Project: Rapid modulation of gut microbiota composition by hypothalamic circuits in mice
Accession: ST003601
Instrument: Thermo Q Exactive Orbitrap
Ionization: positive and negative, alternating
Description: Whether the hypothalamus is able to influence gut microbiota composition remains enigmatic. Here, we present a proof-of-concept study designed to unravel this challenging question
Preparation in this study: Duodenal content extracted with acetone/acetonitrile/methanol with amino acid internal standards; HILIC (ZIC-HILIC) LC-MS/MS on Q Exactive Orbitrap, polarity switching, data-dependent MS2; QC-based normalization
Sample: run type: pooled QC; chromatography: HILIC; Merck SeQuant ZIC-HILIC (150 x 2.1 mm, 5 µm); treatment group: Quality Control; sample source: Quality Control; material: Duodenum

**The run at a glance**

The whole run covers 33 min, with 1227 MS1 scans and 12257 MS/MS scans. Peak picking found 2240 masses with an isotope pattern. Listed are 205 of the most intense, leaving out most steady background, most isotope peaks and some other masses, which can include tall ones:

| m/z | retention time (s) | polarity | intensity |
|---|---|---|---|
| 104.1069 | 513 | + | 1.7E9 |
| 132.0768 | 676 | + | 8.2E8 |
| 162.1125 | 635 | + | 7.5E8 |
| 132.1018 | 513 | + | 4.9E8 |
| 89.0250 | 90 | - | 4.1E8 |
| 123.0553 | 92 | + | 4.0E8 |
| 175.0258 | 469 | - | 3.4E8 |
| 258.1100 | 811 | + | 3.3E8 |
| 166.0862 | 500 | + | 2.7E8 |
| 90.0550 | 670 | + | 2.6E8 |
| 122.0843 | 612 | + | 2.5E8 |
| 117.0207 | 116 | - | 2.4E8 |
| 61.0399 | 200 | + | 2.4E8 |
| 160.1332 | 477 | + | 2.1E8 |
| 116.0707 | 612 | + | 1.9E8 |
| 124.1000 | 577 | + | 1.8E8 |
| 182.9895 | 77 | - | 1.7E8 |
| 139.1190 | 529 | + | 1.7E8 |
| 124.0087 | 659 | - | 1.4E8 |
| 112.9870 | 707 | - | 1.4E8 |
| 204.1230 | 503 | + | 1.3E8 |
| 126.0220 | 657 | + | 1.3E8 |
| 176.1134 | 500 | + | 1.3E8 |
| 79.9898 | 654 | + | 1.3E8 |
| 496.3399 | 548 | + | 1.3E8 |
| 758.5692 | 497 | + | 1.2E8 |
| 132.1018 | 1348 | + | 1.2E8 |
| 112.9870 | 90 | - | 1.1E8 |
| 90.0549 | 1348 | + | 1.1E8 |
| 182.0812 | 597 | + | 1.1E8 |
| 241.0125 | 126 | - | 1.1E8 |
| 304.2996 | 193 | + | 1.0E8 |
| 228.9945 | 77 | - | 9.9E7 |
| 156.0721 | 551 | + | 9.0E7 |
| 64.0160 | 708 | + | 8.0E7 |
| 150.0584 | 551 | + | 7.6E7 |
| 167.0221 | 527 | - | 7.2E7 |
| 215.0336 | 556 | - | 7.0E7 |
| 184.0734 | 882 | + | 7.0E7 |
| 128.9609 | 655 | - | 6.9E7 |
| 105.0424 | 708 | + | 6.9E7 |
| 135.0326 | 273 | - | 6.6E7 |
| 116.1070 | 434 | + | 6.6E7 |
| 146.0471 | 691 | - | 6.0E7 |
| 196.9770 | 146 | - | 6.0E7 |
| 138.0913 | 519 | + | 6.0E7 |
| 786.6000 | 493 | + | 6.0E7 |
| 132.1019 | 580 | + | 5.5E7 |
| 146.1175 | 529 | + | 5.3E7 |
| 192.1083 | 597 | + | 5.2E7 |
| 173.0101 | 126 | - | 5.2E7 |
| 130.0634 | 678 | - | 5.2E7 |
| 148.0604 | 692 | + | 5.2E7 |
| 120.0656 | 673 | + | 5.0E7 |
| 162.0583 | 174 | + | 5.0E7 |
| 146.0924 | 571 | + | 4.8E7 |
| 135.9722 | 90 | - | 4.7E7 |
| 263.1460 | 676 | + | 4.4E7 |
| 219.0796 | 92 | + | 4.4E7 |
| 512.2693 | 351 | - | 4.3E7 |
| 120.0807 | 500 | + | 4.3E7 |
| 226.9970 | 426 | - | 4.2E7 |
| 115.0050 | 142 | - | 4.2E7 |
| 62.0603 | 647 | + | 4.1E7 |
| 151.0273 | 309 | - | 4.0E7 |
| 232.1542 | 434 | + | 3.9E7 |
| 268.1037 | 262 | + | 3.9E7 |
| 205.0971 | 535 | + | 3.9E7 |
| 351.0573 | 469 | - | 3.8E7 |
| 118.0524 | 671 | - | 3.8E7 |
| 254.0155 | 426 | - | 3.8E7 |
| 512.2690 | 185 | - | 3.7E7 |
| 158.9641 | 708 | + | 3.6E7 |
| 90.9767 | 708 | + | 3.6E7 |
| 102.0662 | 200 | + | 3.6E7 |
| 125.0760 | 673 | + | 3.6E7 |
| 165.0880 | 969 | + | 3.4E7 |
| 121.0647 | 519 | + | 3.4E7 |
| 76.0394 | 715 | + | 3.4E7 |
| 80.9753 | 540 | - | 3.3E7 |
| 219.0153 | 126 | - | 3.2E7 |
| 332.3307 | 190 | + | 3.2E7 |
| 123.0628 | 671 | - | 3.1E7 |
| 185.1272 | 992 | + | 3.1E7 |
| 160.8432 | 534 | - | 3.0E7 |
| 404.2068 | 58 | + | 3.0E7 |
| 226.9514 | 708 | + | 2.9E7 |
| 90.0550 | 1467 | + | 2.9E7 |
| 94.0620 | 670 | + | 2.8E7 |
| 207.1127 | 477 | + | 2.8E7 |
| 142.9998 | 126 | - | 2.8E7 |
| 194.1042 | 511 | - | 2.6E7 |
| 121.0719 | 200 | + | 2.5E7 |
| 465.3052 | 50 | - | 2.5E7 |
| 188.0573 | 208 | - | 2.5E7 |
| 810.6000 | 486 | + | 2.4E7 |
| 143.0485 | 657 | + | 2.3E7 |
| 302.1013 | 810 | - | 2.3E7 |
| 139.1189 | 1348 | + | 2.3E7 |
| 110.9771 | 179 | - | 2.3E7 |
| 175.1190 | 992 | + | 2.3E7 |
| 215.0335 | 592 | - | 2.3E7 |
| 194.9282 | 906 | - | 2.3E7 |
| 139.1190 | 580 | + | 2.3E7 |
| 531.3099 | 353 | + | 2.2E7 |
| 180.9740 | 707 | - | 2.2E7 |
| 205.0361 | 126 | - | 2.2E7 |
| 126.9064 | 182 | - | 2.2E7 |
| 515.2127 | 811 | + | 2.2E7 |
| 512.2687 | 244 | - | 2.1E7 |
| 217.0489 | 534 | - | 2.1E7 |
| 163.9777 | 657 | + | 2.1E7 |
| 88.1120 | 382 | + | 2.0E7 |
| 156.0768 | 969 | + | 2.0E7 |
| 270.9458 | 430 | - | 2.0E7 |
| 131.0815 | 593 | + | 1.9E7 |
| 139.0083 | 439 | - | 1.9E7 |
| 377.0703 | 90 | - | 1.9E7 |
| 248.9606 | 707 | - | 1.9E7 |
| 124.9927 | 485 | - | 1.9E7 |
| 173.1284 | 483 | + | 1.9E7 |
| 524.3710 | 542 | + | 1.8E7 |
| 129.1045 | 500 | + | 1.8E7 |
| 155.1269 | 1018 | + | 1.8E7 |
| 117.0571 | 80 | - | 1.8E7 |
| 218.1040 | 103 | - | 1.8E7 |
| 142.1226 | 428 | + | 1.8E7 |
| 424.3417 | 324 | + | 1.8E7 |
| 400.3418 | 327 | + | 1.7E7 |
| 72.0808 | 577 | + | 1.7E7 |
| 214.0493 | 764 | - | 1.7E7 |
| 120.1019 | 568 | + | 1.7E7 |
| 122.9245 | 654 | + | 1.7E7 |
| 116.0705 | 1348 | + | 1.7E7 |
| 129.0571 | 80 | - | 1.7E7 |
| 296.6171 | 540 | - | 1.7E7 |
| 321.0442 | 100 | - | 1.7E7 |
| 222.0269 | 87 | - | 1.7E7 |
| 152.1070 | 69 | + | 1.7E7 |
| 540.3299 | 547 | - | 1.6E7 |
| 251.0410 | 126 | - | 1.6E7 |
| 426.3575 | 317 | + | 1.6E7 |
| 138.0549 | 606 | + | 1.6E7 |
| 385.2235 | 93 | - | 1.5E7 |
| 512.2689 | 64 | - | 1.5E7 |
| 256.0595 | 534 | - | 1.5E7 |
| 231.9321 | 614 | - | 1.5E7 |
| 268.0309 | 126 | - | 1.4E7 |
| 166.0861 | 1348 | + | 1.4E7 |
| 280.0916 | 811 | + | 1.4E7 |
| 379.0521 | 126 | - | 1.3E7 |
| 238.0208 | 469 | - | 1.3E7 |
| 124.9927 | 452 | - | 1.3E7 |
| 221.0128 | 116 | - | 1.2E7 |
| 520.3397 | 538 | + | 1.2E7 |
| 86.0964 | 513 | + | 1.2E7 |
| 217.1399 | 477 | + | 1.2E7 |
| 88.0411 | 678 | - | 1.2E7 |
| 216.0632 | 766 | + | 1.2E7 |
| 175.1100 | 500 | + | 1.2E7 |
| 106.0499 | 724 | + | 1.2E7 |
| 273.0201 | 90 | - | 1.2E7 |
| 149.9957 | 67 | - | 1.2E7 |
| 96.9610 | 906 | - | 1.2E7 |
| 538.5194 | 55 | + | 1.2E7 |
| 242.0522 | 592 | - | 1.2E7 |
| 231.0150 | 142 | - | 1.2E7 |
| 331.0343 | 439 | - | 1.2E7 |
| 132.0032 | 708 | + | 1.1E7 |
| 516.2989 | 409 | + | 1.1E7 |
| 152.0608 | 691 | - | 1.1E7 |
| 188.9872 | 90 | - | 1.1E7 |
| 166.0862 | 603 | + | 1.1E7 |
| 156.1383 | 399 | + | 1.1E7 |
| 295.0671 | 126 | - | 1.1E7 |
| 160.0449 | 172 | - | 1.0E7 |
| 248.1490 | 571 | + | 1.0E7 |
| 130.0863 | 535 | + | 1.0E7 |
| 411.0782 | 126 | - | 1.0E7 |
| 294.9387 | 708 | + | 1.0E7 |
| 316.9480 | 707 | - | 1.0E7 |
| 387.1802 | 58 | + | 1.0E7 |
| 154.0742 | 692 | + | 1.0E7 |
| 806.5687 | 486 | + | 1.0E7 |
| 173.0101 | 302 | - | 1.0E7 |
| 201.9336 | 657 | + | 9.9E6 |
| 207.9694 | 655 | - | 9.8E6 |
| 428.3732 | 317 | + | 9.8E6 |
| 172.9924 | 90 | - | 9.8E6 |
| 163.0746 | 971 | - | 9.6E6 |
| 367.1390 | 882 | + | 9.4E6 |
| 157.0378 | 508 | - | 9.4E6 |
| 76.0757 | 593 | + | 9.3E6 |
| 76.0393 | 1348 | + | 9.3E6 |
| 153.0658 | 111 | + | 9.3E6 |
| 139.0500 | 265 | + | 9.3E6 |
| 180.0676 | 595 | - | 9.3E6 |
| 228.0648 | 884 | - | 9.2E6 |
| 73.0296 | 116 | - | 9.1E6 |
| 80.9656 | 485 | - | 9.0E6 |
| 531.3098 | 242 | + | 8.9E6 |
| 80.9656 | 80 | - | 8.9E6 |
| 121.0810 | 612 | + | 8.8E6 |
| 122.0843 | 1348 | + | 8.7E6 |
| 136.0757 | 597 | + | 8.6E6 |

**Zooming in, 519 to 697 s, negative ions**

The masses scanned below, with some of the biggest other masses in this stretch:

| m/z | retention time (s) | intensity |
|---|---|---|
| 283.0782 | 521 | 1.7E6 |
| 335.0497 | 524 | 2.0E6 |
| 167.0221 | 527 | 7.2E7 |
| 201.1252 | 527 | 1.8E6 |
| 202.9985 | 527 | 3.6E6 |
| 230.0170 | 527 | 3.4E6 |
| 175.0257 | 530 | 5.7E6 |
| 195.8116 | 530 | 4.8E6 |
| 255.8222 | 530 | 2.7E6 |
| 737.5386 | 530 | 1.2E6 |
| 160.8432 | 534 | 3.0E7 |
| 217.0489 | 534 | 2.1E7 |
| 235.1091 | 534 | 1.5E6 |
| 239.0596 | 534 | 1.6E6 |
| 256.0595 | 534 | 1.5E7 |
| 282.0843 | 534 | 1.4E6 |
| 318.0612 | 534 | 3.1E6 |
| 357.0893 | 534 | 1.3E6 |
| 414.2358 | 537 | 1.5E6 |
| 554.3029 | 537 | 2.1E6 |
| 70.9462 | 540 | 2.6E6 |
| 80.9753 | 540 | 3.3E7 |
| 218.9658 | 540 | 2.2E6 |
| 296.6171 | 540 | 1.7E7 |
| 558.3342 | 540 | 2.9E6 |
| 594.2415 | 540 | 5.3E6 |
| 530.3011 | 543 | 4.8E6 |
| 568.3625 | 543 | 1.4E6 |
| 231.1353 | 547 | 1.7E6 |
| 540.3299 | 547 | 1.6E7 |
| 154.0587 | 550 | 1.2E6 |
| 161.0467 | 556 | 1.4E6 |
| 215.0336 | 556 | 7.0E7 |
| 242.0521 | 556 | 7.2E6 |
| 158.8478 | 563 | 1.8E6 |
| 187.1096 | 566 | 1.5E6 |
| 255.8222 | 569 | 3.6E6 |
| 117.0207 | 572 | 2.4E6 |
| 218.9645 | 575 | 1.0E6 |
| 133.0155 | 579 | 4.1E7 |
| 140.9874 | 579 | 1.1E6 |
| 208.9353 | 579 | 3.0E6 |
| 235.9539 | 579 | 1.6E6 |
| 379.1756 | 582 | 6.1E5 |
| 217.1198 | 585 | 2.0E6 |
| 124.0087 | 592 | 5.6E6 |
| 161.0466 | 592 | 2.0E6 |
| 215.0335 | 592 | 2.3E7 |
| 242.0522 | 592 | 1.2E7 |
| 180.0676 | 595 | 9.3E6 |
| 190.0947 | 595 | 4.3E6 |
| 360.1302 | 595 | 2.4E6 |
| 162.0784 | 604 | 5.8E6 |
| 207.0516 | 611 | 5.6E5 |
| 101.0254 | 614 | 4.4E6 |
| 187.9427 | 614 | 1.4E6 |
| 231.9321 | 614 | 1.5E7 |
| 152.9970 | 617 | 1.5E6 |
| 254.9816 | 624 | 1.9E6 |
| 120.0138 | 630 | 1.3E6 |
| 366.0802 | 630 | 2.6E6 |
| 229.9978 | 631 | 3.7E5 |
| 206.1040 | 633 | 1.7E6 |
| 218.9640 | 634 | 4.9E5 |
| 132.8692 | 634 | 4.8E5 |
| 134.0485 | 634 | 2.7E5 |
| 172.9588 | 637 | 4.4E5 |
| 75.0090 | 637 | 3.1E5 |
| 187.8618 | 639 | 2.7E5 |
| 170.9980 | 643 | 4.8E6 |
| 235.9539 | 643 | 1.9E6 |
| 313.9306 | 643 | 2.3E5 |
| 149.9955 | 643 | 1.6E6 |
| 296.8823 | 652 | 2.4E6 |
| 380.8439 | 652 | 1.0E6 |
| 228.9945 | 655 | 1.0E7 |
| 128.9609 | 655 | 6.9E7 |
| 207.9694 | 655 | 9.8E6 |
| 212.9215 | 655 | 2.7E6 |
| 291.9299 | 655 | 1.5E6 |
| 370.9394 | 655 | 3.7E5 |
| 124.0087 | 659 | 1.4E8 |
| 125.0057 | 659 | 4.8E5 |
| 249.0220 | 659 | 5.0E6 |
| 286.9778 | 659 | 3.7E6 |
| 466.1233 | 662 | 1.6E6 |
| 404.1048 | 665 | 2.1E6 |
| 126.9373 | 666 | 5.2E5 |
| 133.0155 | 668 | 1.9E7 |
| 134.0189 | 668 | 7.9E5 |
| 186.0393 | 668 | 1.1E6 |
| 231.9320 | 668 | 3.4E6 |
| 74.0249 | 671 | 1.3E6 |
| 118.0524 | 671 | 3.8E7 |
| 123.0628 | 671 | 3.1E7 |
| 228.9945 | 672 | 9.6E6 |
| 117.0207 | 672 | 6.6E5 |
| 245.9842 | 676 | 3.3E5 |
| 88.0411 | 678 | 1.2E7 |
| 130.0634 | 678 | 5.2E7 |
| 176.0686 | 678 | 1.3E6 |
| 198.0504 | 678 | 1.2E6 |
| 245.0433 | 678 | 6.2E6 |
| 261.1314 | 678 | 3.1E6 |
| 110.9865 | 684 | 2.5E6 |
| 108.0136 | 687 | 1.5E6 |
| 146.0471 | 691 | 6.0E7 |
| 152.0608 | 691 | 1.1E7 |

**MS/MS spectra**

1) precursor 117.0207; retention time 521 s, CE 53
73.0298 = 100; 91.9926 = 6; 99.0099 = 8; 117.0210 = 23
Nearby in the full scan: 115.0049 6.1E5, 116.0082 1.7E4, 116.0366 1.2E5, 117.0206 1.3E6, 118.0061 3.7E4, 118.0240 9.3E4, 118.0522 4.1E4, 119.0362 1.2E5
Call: Tentative composition C5HN4-. Another ion of the same compound would help confirm this.

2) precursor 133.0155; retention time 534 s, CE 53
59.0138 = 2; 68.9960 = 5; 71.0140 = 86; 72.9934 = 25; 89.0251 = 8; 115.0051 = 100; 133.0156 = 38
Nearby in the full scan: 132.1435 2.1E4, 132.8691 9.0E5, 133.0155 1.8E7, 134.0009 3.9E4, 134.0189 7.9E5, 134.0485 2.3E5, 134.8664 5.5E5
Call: Tentative composition C5HN4O-. This scan alone may not settle the call.

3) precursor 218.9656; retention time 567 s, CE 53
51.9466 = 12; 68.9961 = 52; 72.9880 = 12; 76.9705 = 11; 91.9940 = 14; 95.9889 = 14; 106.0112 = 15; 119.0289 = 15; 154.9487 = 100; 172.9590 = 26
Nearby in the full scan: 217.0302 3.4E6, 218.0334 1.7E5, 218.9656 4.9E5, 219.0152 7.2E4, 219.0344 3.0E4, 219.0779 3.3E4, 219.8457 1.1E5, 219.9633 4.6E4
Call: Tentative composition C3H2ClF6O2-. This scan alone may not settle the call. Much of the strong signal is not assigned to this ion.

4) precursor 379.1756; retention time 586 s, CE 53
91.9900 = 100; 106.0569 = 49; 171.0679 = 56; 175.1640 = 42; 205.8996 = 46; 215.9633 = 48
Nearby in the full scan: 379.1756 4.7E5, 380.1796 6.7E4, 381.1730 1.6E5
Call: Tentative composition C15H28ClN4O5-. Another ion of the same compound would help confirm this.

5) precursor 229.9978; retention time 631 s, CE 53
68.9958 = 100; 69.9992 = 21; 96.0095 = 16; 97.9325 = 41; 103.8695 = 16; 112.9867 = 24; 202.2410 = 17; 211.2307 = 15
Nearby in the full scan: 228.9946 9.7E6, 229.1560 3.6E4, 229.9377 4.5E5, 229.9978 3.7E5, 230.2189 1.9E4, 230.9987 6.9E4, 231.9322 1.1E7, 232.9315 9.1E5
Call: Tentative composition C4H3F6O4-. The selected precursor is its M+1 isotope peak. The spectrum may be mixed.

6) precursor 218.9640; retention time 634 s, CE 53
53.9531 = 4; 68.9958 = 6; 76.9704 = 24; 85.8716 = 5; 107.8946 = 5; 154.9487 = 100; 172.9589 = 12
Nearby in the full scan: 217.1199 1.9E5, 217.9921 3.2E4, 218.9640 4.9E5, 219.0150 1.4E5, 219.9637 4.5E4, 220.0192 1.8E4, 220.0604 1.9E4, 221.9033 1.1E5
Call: Tentative composition C3H7O7S2-.
Assigned peaks:
172.9589: C2H5O5S2- loss of CH2O2
154.9487: C2H3O4S2- loss of CH2O2 + H2O
76.9704: CHO2S-

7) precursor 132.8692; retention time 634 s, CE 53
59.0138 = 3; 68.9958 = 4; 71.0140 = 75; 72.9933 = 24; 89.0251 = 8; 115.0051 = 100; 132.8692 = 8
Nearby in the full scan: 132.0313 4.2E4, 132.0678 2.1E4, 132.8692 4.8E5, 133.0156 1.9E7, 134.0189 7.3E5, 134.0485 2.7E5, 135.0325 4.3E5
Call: No annotation. The spectrum may be mixed.

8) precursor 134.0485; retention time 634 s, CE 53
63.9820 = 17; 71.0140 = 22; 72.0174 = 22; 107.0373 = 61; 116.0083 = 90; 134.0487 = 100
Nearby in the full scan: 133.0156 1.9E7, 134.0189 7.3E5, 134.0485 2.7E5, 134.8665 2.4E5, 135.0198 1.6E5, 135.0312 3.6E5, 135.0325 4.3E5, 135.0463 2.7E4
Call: Precursor loses HCN to 107.0373. The spectrum may be mixed.

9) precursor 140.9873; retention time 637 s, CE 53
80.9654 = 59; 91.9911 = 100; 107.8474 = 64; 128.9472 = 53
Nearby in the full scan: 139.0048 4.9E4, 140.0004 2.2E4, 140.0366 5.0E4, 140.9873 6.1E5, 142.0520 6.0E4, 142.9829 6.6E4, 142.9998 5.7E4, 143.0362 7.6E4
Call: Reads as inorganic or metal-containing ion.

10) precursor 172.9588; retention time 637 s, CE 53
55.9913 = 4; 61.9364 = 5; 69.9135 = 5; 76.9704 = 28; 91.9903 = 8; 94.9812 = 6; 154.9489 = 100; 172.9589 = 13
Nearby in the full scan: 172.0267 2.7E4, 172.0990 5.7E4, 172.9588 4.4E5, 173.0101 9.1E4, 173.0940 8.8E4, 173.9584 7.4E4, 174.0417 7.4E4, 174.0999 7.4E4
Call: Reads as inorganic or metal-containing ion.

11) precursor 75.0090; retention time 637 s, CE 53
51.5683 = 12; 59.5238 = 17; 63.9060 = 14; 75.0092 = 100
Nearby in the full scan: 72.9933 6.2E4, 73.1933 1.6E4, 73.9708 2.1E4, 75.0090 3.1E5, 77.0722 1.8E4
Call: Tentative composition C2H3O3-. This scan alone may not settle the call.

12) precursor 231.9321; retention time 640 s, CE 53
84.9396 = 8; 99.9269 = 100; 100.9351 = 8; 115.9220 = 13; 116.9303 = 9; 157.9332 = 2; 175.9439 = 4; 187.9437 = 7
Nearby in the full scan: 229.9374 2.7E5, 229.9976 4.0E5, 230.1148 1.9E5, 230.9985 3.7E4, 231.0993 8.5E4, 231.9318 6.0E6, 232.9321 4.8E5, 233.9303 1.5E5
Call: Reads as inorganic or metal-containing ion.

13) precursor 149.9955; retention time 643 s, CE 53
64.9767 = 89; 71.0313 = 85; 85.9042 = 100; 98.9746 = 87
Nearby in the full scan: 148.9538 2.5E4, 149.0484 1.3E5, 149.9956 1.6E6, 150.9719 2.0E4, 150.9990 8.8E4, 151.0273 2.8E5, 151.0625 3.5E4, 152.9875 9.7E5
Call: Reads as inorganic or metal-containing ion.

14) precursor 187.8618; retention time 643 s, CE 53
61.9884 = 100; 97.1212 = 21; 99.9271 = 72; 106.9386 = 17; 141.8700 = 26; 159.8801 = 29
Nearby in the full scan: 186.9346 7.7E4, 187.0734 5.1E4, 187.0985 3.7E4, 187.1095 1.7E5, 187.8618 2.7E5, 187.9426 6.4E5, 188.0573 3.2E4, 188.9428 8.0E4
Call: Reads as inorganic or metal-containing ion. The spectrum may be mixed.

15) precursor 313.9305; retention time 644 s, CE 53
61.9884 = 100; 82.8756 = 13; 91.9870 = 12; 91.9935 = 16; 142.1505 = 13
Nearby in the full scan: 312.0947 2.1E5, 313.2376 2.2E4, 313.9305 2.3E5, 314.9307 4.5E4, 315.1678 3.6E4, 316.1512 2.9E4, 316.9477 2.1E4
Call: Candidate ion formulas, none certain: C8H6Cl2NO6S- 0.09.

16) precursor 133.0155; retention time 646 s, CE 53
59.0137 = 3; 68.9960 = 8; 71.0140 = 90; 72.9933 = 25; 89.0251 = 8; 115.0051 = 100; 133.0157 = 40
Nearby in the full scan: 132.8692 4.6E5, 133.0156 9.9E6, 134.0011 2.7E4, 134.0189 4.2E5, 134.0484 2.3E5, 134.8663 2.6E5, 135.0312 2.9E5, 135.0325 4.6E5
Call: Tentative composition C5HN4O-. This scan alone may not settle the call.

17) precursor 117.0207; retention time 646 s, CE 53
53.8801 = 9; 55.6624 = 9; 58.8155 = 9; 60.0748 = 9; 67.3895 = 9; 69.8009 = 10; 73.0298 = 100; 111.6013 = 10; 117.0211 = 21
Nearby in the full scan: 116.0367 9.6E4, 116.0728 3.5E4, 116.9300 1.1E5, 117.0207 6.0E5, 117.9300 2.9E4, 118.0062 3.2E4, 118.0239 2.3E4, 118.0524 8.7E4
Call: Composition C5HN4-; not identified further. Another ion of the same compound would help confirm this.

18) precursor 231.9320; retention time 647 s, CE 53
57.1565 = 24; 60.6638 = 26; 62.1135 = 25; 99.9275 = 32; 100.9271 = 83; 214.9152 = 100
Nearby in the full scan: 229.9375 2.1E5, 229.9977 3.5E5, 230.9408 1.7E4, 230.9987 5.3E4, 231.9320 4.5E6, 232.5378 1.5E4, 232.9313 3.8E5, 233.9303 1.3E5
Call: Reads as inorganic or metal-containing ion.

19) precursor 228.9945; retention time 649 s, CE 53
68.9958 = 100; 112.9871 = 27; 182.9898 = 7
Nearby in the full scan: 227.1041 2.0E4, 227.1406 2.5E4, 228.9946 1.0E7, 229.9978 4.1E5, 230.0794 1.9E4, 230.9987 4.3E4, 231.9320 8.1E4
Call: Tentative composition C4H3F6O4-.
Assigned peaks:
182.9898: C3HF6O2- loss of CH2O2
68.9958: CF3-

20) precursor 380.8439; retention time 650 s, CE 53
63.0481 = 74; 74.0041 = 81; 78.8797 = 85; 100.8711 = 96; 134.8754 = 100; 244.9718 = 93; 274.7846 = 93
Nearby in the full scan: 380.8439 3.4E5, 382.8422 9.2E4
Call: Reads as inorganic or metal-containing ion.

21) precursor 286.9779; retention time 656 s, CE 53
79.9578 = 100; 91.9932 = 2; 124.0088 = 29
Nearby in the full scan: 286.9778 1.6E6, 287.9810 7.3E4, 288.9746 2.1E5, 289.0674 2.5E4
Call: Reads as inorganic or metal-containing ion. This scan alone may not settle the call.

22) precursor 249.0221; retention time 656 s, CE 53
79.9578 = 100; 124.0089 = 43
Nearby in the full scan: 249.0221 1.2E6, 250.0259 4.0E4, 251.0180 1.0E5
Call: Likely calcium adduct ion: CaC12H7N3O-.

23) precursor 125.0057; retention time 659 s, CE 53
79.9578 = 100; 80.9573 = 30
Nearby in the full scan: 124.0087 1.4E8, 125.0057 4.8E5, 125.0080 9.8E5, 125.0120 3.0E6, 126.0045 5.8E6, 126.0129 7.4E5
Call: Reads as inorganic or metal-containing ion. The spectrum may be mixed.

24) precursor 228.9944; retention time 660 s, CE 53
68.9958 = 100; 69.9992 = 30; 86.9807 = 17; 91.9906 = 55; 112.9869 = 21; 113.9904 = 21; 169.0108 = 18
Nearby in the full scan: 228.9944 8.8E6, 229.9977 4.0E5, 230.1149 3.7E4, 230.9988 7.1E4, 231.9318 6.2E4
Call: Composition C4H3F6O4-; not identified further. This scan alone may not settle the call.

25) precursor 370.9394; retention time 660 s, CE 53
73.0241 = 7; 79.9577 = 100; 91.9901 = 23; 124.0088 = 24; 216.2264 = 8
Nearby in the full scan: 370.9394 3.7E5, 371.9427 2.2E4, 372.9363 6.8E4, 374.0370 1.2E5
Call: Reads as inorganic or metal-containing ion.

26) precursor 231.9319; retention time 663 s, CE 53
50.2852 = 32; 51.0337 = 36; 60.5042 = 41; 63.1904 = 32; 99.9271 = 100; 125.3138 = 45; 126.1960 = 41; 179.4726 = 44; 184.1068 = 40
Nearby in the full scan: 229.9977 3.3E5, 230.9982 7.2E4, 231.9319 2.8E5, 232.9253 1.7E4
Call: Reads as inorganic or metal-containing ion. This scan alone may not settle the call.

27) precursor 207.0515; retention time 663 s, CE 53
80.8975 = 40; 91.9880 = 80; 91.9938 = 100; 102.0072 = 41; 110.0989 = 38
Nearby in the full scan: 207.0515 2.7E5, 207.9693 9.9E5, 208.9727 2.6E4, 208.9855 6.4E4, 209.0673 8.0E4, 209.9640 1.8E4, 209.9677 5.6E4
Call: Tentative composition C7H11O7-. This scan alone may not settle the call. Much of the strong signal is not assigned to this ion.

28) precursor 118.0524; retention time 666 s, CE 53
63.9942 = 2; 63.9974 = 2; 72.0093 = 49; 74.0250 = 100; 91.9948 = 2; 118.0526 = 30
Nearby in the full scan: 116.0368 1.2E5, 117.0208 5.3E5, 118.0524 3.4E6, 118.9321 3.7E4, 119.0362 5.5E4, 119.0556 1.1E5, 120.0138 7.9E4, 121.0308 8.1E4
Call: Not annotated.

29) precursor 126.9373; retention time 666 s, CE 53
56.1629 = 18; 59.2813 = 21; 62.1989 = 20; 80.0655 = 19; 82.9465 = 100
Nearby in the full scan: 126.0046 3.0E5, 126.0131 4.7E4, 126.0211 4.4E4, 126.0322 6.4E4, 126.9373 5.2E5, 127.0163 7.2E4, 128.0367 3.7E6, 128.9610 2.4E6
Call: Reads as inorganic or metal-containing ion. This scan alone may not settle the call.

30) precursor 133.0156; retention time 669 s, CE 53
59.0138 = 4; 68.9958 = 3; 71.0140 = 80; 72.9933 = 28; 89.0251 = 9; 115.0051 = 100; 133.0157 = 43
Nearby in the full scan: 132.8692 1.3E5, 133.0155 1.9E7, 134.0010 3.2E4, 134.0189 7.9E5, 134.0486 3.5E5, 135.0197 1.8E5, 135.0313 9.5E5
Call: Tentative composition C5HN4O-. This scan alone may not settle the call.

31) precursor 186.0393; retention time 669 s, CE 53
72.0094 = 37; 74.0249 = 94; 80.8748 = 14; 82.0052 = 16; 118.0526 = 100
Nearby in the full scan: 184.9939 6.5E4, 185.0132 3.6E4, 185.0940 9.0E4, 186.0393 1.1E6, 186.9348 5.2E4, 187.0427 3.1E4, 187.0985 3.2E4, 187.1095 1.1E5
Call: Unassigned.

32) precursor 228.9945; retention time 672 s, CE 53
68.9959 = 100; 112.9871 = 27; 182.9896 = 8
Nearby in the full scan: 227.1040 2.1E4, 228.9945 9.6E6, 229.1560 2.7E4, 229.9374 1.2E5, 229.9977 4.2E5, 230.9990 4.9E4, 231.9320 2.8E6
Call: Tentative composition C4H3F6O4-.
Assigned peaks:
182.9896: C3HF6O2- loss of CH2O2
68.9959: CF3-

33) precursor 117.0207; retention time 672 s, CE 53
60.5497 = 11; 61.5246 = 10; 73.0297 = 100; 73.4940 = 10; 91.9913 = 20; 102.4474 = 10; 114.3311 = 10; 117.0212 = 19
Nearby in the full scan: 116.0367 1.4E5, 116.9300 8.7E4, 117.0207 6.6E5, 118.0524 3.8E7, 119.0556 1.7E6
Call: Tentative composition C5HN4-. Another ion of the same compound would help confirm this.

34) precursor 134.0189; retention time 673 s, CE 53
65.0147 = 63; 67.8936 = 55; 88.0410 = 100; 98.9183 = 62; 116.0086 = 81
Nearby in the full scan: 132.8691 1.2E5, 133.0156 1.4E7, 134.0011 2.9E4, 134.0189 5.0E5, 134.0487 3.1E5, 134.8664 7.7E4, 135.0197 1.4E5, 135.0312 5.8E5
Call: Tentative composition C5HN4O-. The selected precursor is its M+1 isotope peak.

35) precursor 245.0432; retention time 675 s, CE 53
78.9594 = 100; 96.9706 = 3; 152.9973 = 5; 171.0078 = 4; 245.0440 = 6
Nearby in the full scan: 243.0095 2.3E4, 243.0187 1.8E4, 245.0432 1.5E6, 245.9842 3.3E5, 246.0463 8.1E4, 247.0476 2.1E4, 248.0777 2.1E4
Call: [M-H]- of C6H15O8P; best candidate, uncertain: glycero-3-phospho-(1'-glycerol), O=P(O)(OCC(O)CO)OCC(O)CO.
Assigned peaks:
245.0440: precursor
78.9594: O3P-
Structure candidates for C6H15O8P [M-H]-, most likely first:
glycero-3-phospho-(1'-glycerol), O=P(O)(OCC(O)CO)OCC(O)CO 0.57
bis(1,3-dihydroxypropan-2-yl) hydrogen phosphate, O=P(O)(OC(CO)CO)OC(CO)CO 0.08
not listed 0.35

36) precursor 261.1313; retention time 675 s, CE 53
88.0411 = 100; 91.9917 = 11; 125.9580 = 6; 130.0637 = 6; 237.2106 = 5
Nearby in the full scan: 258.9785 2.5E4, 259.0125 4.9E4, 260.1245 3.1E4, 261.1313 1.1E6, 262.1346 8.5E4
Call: Tentative composition C8H17N6O4-.
Assigned peaks:
88.0411: C3H6NO2-

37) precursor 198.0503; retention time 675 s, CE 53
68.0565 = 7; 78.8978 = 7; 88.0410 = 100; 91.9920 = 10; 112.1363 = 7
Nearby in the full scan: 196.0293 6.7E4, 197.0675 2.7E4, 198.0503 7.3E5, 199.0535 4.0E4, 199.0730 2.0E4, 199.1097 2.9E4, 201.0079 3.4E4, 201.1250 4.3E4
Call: Tentative composition C5H9N3NaO4-. Another ion of the same compound would help confirm this.
Assigned peaks:
88.0410: C3H6NO2-

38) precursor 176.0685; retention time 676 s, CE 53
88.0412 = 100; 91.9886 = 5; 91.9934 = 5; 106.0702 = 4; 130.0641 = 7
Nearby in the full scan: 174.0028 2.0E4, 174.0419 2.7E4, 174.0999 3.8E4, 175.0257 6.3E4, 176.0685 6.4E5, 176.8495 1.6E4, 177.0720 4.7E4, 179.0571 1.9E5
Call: Tentative composition C5H10N3O4-.
Assigned peaks:
88.0412: C3H6NO2- loss of C2H4N2O2

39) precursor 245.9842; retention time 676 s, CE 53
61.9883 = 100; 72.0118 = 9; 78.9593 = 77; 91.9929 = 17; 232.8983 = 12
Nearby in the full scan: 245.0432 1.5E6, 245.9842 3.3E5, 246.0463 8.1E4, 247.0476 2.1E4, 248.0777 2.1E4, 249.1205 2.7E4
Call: Candidate ion formulas, none certain: C4H9NO7PS- 0.58.

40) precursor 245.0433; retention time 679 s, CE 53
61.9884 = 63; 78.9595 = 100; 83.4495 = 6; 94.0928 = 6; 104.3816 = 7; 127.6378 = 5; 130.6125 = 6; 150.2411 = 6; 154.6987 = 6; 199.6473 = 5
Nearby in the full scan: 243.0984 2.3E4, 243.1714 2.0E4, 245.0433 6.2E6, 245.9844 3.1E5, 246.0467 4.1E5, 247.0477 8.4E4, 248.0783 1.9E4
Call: Composition C6H14O8P-; not identified further.
Assigned peaks:
78.9595: O3P-

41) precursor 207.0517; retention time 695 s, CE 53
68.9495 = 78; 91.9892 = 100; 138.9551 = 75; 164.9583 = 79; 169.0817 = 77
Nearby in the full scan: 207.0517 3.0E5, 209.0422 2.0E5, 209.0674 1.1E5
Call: Tentative composition C7H11O7-. This scan alone may not settle the call. Much of the strong signal is not assigned to this ion.

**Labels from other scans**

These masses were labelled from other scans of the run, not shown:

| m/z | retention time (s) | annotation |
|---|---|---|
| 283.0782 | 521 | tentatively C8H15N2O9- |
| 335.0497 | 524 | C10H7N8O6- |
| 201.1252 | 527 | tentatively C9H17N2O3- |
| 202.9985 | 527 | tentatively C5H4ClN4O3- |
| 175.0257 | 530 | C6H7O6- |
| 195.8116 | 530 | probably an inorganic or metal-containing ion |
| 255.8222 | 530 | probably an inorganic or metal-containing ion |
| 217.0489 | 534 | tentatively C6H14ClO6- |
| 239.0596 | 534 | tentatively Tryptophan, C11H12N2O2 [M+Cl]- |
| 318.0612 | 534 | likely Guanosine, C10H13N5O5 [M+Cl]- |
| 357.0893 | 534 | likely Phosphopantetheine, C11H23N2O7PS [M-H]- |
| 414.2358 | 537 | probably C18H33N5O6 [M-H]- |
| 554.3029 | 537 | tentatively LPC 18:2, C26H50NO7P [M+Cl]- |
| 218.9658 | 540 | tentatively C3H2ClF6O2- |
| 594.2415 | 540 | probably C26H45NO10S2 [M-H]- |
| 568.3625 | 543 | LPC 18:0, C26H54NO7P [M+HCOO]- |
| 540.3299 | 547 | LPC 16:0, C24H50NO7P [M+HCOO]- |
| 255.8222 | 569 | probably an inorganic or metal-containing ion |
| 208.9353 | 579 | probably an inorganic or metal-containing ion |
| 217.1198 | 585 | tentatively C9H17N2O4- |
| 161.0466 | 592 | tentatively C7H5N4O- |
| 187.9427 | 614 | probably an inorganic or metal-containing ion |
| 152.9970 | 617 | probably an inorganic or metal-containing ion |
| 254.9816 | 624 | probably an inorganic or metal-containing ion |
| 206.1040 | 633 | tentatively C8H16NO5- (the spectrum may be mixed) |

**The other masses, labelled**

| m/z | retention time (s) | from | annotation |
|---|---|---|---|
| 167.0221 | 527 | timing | probably [M-H]- of the molecule that gives 202.9985 (tentatively C5H4N4O3) |
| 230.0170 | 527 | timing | probably [M+NO3]- of the molecule that gives 202.9985 (tentatively C5H4N4O3) |
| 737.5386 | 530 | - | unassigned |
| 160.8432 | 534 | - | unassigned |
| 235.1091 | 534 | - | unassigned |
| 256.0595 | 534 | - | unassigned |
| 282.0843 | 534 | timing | probably [M-H]- of the molecule that gives 318.0612 (likely Guanosine) |
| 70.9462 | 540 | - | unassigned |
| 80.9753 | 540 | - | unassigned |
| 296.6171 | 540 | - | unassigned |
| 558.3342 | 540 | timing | probably [M+Cl]- of the molecule that gives 568.3625 (LPC 18:0) |
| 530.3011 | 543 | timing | probably [M+Cl]- of the molecule that gives 540.3299 (LPC 16:0) |
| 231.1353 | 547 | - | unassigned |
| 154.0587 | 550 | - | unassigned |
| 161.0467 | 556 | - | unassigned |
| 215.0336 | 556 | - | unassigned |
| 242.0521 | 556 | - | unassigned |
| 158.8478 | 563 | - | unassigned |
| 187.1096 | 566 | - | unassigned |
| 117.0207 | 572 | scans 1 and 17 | tentatively C5HN4- |
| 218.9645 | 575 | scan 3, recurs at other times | tentatively C3H2ClF6O2- (the spectrum may be mixed) (perhaps background, or a peak's tail) |
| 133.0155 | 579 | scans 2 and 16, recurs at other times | tentatively C5HN4O- (perhaps background, or a peak's tail) |
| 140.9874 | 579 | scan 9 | probably an inorganic or metal-containing ion |
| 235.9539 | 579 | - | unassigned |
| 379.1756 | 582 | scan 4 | tentatively C15H28ClN4O5- |
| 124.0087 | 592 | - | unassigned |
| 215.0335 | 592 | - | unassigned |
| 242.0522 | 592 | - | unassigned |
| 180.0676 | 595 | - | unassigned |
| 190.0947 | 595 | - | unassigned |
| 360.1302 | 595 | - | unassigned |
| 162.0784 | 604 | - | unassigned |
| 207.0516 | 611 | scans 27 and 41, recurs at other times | tentatively C7H11O7- (the spectrum may be mixed) (perhaps background, or a peak's tail) |
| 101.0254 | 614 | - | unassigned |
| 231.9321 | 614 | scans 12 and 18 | probably an inorganic or metal-containing ion |
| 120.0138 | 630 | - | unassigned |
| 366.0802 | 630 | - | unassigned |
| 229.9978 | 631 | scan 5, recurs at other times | perhaps an isotope peak of C4H3F6O4- (perhaps background, or a peak's tail) |
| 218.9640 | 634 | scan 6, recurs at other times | tentatively C3H7O7S2- (perhaps background, or a peak's tail) |
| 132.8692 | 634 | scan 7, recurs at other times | unassigned (perhaps background, or a peak's tail) |
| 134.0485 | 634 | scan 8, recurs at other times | unassigned (perhaps background, or a peak's tail) |
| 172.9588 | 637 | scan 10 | probably an inorganic or metal-containing ion |
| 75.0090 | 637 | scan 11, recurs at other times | tentatively C2H3O3- (perhaps background, or a peak's tail) |
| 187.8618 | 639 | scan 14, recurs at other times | probably an inorganic or metal-containing ion (perhaps background, or a peak's tail) |
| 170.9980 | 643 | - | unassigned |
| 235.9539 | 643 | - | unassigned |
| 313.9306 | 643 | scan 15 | unassigned |
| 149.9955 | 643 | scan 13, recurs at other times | probably an inorganic or metal-containing ion (perhaps background, or a peak's tail) |
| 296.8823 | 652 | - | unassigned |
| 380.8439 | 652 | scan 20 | probably an inorganic or metal-containing ion |
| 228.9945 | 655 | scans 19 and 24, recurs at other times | tentatively C4H3F6O4- (perhaps background, or a peak's tail) |
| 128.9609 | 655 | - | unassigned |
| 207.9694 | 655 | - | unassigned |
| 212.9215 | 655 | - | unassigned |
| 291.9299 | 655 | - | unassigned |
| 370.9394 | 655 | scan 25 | probably an inorganic or metal-containing ion |
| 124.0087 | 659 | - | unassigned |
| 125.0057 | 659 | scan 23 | probably an inorganic or metal-containing ion |
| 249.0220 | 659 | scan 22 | probably a calcium adduct ion |
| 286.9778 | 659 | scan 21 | probably an inorganic or metal-containing ion |
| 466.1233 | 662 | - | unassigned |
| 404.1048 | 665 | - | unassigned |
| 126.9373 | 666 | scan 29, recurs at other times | probably an inorganic or metal-containing ion (perhaps background, or a peak's tail) |
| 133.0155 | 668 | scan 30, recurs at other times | tentatively C5HN4O- (perhaps background, or a peak's tail) |
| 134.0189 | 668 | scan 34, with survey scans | probably an isotope peak of 133.0155 |
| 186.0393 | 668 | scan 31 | unassigned |
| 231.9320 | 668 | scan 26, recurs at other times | probably an inorganic or metal-containing ion (perhaps background, or a peak's tail) |
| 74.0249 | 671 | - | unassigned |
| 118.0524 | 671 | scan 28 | unassigned |
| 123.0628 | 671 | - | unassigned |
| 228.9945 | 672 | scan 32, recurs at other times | tentatively C4H3F6O4- (perhaps background, or a peak's tail) |
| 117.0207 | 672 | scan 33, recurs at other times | tentatively C5HN4- (perhaps background, or a peak's tail) |
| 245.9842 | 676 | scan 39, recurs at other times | unassigned (perhaps background, or a peak's tail) |
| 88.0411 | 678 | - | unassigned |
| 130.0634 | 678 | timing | probably [M-H]- of the molecule that gives 176.0686 (tentatively C4H9N3O2) |
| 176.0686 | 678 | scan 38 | tentatively C5H10N3O4-, which with 130.0634 and 198.0504 fits [M+HCOO]- of C4H9N3O2 |
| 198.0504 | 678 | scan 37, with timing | probably [M-H+HCOONa]- of the molecule that gives 176.0686 (tentatively C4H9N3O2) |
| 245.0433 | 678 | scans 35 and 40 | tentatively glycero-3-phospho-(1'-glycerol), C6H15O8P [M-H]- |
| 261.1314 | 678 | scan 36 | tentatively C8H17N6O4- |
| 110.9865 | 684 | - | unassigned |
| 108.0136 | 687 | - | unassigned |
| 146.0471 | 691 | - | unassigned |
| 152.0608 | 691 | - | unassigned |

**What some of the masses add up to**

- At 527 s, 3 masses probably come from one molecule, C5H4N4O3: 202.9985 [M+Cl]-, 167.0221 [M-H]- and 230.0170 [M+NO3]-.
- At 534 s, 2 masses probably come from one molecule, likely Guanosine (C10H13N5O5): 318.0612 [M+Cl]- and 282.0843 [M-H]-.
- At 543 s, 2 masses probably come from one molecule, LPC 18:0 (C26H54NO7P): 568.3625 [M+HCOO]- and 558.3342 [M+Cl]-.
- At 547 s, 2 masses probably come from one molecule, LPC 16:0 (C24H50NO7P): 540.3299 [M+HCOO]- and 530.3011 [M+Cl]-.
- At 678 s, 3 masses probably come from one molecule, C4H9N3O2: 176.0686 [M+HCOO]-, 130.0634 [M-H]- and 198.0504 [M-H+HCOONa]-.